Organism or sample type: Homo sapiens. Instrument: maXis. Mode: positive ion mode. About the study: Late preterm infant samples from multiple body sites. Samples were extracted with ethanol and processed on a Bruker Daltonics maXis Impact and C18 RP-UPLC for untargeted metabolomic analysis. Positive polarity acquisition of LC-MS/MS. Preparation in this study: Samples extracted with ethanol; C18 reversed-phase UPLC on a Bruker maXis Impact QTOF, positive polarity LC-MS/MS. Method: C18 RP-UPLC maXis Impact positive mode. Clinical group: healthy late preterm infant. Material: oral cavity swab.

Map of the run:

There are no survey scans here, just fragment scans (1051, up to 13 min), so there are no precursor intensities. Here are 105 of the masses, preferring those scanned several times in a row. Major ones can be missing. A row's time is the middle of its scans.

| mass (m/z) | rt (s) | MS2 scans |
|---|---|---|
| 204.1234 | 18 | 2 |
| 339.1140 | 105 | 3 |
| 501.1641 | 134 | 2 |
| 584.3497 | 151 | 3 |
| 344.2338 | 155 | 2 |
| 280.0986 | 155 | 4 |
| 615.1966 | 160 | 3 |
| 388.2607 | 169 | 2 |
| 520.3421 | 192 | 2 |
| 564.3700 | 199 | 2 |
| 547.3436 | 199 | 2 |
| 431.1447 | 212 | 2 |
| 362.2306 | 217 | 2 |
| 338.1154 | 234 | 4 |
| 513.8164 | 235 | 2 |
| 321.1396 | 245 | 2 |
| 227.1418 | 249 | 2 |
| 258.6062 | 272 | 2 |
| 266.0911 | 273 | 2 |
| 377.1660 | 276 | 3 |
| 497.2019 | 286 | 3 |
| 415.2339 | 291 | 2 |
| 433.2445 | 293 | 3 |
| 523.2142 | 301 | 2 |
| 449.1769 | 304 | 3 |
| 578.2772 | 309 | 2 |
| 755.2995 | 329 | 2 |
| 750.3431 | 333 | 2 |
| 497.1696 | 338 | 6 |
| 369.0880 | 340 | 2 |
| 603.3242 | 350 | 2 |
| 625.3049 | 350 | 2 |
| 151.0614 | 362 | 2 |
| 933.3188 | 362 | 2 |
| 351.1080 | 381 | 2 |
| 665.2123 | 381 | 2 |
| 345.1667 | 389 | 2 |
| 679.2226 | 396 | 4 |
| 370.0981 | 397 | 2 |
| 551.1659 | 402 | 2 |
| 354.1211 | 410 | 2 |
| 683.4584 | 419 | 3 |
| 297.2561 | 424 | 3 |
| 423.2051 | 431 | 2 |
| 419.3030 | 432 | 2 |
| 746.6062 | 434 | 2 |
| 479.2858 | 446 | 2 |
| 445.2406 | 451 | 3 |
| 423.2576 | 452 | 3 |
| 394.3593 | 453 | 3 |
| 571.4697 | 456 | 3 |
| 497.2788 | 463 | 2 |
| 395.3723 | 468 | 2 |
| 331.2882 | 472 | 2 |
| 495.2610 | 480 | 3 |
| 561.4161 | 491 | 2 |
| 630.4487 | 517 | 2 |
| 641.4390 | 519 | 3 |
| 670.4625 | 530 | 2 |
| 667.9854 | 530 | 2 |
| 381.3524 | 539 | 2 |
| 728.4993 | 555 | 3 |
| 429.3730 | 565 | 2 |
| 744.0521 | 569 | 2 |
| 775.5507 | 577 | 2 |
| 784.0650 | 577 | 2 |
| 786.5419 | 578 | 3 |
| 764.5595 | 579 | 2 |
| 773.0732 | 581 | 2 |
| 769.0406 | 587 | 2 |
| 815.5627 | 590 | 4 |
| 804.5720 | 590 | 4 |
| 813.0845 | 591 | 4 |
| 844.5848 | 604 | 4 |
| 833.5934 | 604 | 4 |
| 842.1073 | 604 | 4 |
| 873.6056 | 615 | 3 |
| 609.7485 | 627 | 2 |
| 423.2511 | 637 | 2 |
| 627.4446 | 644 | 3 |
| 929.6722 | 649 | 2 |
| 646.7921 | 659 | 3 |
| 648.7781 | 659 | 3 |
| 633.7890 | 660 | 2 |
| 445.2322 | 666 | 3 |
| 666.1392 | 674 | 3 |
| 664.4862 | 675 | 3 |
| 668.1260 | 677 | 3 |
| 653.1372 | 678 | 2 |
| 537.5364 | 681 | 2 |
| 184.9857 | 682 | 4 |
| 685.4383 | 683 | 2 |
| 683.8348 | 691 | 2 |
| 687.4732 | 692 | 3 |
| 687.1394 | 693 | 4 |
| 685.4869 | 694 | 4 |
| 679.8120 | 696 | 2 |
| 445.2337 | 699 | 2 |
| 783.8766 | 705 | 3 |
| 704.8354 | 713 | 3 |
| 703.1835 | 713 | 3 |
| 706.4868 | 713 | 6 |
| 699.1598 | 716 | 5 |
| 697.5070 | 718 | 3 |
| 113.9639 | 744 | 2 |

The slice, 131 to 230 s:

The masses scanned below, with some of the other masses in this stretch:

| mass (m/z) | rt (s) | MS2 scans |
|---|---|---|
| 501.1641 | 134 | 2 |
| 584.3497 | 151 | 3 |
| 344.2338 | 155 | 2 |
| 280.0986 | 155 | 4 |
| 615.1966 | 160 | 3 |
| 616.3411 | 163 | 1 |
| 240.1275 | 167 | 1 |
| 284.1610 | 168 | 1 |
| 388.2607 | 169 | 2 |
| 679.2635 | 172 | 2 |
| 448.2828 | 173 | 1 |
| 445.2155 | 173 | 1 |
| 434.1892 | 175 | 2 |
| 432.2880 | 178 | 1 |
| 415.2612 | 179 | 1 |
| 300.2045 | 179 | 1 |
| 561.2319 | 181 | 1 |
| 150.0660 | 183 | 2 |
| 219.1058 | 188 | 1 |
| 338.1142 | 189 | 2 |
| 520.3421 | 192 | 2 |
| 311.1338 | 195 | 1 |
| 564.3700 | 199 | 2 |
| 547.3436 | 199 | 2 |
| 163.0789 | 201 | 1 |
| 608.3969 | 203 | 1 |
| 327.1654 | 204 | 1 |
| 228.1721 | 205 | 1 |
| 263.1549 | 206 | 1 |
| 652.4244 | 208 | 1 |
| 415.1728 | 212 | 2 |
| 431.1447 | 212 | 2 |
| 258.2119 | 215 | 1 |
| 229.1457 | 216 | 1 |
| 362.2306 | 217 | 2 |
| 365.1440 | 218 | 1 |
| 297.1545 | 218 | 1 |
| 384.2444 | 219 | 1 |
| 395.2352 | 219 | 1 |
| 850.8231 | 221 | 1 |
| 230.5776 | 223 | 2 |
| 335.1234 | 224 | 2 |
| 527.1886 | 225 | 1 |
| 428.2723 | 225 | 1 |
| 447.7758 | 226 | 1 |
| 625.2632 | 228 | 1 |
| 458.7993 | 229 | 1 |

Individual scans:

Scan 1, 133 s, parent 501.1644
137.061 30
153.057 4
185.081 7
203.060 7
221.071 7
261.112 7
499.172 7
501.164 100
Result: Best ion formula, uncertain: C20H30NaO13+. This scan alone may not settle the call.
Fragment ions: 501.164 = precursor | 153.057 = C8H9O3+ | 137.061 = C8H9O2+

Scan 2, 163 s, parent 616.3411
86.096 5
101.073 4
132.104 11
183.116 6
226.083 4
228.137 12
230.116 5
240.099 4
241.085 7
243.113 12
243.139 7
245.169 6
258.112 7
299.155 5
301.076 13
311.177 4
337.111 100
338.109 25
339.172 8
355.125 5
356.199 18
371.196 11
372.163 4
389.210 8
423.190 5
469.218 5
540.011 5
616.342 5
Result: By mass alone: 132.104 C6H14NO2+, 86.096 C5H12N+. Tentative formulas, best first: C33H50N3O6S+ 0.10.

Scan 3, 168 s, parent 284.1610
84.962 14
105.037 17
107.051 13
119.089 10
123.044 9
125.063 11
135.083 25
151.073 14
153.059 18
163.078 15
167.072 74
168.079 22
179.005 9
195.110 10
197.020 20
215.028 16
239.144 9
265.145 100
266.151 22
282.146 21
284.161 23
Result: Mass differences fit H2O to 266.151. Tentative formulas, best first: C13H22N3O4+ 0.59. The first would be C13H21N3O4 as [M+H]+. Under C13H22N3O4+: assigned product ions: 266.151 C13H20N3O3+, 167.072 C9H11O3+, 151.073 C4H11N2O4+, 123.044 C7H7O2+, 107.051 C7H7O+.

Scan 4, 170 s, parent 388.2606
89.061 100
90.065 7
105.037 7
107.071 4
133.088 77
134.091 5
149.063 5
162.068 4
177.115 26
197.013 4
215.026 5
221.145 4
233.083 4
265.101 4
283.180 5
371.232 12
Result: Mass differences fit NH3 to 371.232. By mass alone: 89.061 C4H9O2+. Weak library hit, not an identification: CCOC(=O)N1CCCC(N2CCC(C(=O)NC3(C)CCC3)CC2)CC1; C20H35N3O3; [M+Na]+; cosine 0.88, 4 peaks.

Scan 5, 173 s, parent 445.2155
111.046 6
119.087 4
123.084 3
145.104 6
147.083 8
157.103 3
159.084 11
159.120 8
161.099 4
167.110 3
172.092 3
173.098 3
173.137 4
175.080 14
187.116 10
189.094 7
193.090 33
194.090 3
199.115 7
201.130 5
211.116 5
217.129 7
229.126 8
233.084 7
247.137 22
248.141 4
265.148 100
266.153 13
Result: Tentative formulas, best first: C24H33N2O4S+ 0.14.

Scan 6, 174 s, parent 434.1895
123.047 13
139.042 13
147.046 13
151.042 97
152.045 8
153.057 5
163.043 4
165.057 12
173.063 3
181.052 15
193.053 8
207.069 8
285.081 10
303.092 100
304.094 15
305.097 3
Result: Tentative formulas, best first: C25H28N3O2S+ 0.11.

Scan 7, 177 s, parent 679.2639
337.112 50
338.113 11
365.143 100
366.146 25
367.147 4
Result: Tentative formulas, best first: C33H43O15+ 0.31.

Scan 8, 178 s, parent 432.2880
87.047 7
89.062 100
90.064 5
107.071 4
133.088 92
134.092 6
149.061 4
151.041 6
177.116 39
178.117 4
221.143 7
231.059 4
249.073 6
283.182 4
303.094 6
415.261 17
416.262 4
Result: Best ion formula, uncertain: C24H38N3O4+. This scan alone may not settle the call.
Fragment ions: 415.261 = C24H35N2O4+ (loss of NH3) | 107.071 = C4H11O3+

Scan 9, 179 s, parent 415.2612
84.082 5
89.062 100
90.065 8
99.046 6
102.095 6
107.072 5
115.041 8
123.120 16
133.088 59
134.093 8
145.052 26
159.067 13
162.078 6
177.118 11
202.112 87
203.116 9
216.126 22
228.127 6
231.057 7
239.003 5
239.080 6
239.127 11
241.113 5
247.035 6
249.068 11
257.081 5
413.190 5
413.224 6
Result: Best ion formula, uncertain: C24H35N2O4+. Another ion of the same compound would help confirm this.
Fragment ions: 257.081 = C15H13O4+ (loss of C9H22N2) | 239.127 = C13H19O4+ (loss of C11H16N2) | 162.078 = C6H12NO4+ | 159.067 = C7H11O4+ | 145.052 = C6H9O4+ | 115.041 = C5H7O3+ | 107.072 = C4H11O3+ | 84.082 = C5H10N+

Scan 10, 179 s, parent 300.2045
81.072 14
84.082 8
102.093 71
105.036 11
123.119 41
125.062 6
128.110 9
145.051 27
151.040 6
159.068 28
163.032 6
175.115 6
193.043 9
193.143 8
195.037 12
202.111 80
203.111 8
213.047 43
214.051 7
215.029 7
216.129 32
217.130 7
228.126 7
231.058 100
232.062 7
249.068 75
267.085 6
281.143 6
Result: By mass alone: 123.119 C9H15+, 102.093 C5H12NO+, 84.082 C5H10N+.

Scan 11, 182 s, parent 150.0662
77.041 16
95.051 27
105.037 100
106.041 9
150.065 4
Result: Ion C7H8N3O+, likely [M+H]+ of C7H7N3O; structure open. Much of the strong signal is not assigned to this ion.

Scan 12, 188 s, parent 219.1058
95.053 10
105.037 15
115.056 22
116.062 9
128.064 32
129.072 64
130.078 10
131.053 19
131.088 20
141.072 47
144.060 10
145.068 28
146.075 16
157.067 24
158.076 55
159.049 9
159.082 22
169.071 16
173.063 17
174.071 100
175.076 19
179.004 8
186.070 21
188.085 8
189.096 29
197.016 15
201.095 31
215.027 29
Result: Mass differences fit H2O to 201.095, CH2O to 189.096, C2H6O to 173.063. Tentative formulas, best first: C10H19O3S+ 0.78. Under C10H19O3S+: assigned ions: 201.095 C10H17O2S+, 189.096 C9H17O2S+, 173.063 C8H13O2S+, 159.049 C7H11O2S+, 157.067 C8H13OS+, 145.068 C7H13OS+, 141.072 C8H13S+, 131.053 C6H11OS+, 105.037 C4H9OS+.

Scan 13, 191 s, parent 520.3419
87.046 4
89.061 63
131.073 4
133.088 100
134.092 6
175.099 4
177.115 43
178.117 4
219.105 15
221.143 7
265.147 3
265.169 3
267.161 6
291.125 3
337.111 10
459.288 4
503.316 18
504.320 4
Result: Mass differences fit NH3 to 503.316. By mass alone: 89.061 C4H9O2+. Tentative formulas, best first: C28H46N3O6+ 0.10.

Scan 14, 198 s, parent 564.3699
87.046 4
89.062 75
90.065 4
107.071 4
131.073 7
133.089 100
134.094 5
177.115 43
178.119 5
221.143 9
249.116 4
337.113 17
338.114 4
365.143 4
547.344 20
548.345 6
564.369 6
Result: Mass differences fit NH3 to 547.344. By mass alone: 89.062 C4H9O2+.

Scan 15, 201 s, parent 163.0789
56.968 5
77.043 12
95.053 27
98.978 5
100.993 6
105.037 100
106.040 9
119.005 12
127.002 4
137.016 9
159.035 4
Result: Best ion formula, uncertain: C7H15O2S+. Possibly formed in the source.
Fragment ions: 105.037 = C4H9OS+ (loss of C3H6O) | 77.043 = C3H9S+ (loss of C4H6O2)

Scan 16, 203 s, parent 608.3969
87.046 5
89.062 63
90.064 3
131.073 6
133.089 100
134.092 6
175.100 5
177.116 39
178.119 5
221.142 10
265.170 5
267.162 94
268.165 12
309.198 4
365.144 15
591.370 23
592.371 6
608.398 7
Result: Mass differences fit NH3 to 591.370. By mass alone: 89.062 C4H9O2+.

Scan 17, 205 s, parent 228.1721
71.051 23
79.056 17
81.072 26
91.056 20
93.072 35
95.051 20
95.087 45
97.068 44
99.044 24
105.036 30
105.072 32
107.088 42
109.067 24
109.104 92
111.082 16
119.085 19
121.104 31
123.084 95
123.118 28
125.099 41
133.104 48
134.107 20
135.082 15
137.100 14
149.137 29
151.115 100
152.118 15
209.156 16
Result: By mass alone: 123.118 C9H15+, 95.087 C7H11+, 95.051 C6H7O+.

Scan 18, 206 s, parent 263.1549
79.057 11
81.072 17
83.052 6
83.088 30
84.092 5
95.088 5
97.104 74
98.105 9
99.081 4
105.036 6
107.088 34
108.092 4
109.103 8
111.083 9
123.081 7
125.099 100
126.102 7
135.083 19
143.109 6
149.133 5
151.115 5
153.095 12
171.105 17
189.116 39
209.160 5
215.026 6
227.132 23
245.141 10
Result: Mass differences fit 2 H2O to 227.132. By mass alone: 95.088 C7H11+.

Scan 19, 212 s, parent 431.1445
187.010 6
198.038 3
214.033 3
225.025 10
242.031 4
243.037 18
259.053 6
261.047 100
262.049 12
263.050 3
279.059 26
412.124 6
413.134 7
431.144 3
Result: Reads as metal adduct ion.

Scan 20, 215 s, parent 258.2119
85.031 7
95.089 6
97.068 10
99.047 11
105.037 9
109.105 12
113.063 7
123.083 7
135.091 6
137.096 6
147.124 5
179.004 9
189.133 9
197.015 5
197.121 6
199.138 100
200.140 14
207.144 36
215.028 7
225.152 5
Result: Mass differences fit C3H9N to 199.138.

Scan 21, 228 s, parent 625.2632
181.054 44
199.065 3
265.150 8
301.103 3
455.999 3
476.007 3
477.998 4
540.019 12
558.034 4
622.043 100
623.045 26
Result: Best ion formula, uncertain: C36H37N2O8+. This scan alone may not settle the call. Much of the strong signal is not assigned to this ion.

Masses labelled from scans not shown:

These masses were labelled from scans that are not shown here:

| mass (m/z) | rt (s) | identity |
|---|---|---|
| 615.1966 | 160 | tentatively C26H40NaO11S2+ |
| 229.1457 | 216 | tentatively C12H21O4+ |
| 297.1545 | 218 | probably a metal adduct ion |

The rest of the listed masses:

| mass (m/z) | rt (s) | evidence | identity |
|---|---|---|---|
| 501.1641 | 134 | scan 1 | tentatively C20H30NaO13+ |
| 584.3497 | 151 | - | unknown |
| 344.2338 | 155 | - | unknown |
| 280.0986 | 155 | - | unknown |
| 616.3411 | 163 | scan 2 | unknown |
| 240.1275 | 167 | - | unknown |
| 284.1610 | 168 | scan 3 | unknown |
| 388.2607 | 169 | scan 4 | unknown |
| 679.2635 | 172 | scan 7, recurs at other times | unknown (perhaps background, or a peak's tail) |
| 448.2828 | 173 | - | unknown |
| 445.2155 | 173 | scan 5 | unknown |
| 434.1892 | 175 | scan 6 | unknown |
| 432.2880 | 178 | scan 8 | tentatively C24H38N3O4+ |
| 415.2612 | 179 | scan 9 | tentatively C24H35N2O4+ |
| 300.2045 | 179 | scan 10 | unknown |
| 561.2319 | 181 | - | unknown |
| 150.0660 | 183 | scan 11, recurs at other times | probably C7H7N3O [M+H]+ (the spectrum may be mixed) (perhaps background, or a peak's tail) |
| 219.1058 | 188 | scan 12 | unknown |
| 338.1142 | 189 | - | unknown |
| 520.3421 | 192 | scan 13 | unknown |
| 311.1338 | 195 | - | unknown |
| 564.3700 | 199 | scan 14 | unknown |
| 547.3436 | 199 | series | likely an ethoxylated polymer, in a series with steps of C2H4O |
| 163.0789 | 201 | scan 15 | tentatively C7H15O2S+ |
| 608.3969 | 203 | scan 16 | unknown |
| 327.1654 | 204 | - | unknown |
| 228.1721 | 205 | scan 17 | unknown |
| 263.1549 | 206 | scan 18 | unknown |
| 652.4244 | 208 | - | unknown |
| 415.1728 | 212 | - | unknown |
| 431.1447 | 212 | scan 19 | probably a metal adduct ion |
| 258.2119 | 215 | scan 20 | unknown |
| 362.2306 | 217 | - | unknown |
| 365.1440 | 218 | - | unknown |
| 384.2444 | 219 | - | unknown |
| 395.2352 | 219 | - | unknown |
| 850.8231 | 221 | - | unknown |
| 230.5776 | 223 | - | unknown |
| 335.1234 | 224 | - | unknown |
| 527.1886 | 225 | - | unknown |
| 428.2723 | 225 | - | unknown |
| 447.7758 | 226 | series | likely an ethoxylated polymer, in a series with steps of C2H4O |
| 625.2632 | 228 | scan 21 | tentatively C36H37N2O8+ (the spectrum may be mixed) |
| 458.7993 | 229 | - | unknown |